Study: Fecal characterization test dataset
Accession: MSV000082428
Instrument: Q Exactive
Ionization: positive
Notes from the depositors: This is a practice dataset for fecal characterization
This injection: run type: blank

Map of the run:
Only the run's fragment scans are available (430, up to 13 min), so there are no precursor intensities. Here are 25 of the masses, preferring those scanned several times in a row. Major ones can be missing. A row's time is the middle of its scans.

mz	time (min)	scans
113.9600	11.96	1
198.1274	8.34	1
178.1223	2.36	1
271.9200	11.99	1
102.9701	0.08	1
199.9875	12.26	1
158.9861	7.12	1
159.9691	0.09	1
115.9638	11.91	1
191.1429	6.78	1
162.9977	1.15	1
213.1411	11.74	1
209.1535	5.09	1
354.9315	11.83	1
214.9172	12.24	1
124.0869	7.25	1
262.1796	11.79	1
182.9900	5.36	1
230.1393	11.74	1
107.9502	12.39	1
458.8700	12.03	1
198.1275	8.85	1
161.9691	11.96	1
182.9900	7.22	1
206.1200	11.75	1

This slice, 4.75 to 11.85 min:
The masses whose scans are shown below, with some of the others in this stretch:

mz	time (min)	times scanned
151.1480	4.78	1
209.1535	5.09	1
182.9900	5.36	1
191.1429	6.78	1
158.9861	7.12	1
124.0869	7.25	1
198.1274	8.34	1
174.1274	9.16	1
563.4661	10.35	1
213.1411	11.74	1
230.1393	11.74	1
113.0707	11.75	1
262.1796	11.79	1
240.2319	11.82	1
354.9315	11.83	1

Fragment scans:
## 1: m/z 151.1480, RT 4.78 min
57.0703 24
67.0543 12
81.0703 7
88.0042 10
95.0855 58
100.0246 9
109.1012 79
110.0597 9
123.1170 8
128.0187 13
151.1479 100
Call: Composition C11H19+; not identified further.
Annotated peaks: m/z 57.0703 C4H9+; m/z 67.0543 C5H7+; m/z 81.0703 C6H9+; m/z 95.0855 C7H11+; m/z 109.1012 C8H13+; m/z 123.1170 C9H15+; m/z 151.1479 precursor

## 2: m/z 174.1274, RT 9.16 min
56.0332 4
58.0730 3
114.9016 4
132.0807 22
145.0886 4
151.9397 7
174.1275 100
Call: C12H16N+; most likely C12H15N as [M+H]+. No structure assigned.
Annotated peaks: m/z 132.0807 C9H10N+; m/z 145.0886 C10H11N+•; m/z 174.1275 precursor
Candidates for C12H15N [M+H]+, with the chance of each: CC1Cc2cccc3c2N1C(C)C3, p=0.08; 7-methyl-1,2,3,5,6,7-hexahydrocyclopenta[f]indole, CC1CCc2cc3c(cc21)NCC3, p=0.05; none of these, p=0.87

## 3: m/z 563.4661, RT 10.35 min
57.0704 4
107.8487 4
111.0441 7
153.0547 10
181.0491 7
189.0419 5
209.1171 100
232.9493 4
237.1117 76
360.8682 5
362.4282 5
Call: C35H63O5+; most likely C35H62O5 as [M+H]+. No structure assigned.
Annotated peaks: m/z 111.0441 C6H7O2+; m/z 153.0547 C8H9O3+; m/z 181.0491 C9H9O4+; m/z 209.1171 C12H17O3+; m/z 237.1117 C13H17O4+

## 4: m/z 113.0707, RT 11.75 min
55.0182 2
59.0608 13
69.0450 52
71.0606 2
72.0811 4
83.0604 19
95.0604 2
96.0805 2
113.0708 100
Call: C5H9N2O+; most likely C5H8N2O as [M+H]+. No structure assigned.
Annotated peaks: m/z 59.0608 C2H7N2+; m/z 69.0450 C3H5N2+; m/z 71.0606 C3H7N2+; m/z 83.0604 C4H7N2+; m/z 95.0604 C5H7N2+; m/z 113.0708 precursor
Candidates for C5H8N2O [M+H]+, with the chance of each: OCCn1ccnc1, p=0.28; none of these, p=0.72

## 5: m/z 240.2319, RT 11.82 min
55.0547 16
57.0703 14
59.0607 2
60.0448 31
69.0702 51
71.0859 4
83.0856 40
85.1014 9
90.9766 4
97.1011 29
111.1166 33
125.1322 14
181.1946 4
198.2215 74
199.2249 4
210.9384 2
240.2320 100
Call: Level 3: related to the [M+H-H2O]+ ion of N-(10-hydroxy-10-methylundecyl)acetamide, CC(=O)NCCCCCCCCCC(C)(C)O, with +CH2 (+14.0157 Da). That gives C15H30NO+. Suggests one more CH2 (methylated form or homolog). The link is tentative.
Annotated peaks: m/z 55.0547 C4H7+; m/z 57.0703 C4H9+; m/z 60.0448 C2H6NO+; m/z 69.0702 C5H9+; m/z 71.0859 C5H11+; m/z 83.0856 C6H11+; m/z 85.1014 C6H13+; m/z 97.1011 C7H13+; m/z 111.1166 C8H15+; m/z 125.1322 C9H17+; m/z 198.2215 C13H28N+; m/z 240.2320 precursor

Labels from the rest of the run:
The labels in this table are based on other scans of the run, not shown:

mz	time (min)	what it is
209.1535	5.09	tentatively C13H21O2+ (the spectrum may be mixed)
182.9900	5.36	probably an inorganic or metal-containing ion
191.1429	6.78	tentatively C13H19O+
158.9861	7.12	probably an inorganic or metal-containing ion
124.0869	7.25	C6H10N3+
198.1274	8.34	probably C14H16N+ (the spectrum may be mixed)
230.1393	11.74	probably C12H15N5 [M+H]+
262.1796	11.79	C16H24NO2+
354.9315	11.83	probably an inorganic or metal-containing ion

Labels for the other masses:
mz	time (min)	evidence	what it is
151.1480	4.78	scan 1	C11H19+
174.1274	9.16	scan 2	probably C12H15N [M+H]+
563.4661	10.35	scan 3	probably C35H62O5 [M+H]+
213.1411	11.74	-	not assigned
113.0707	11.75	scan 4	probably C5H8N2O [M+H]+
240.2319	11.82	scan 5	C15H30NO+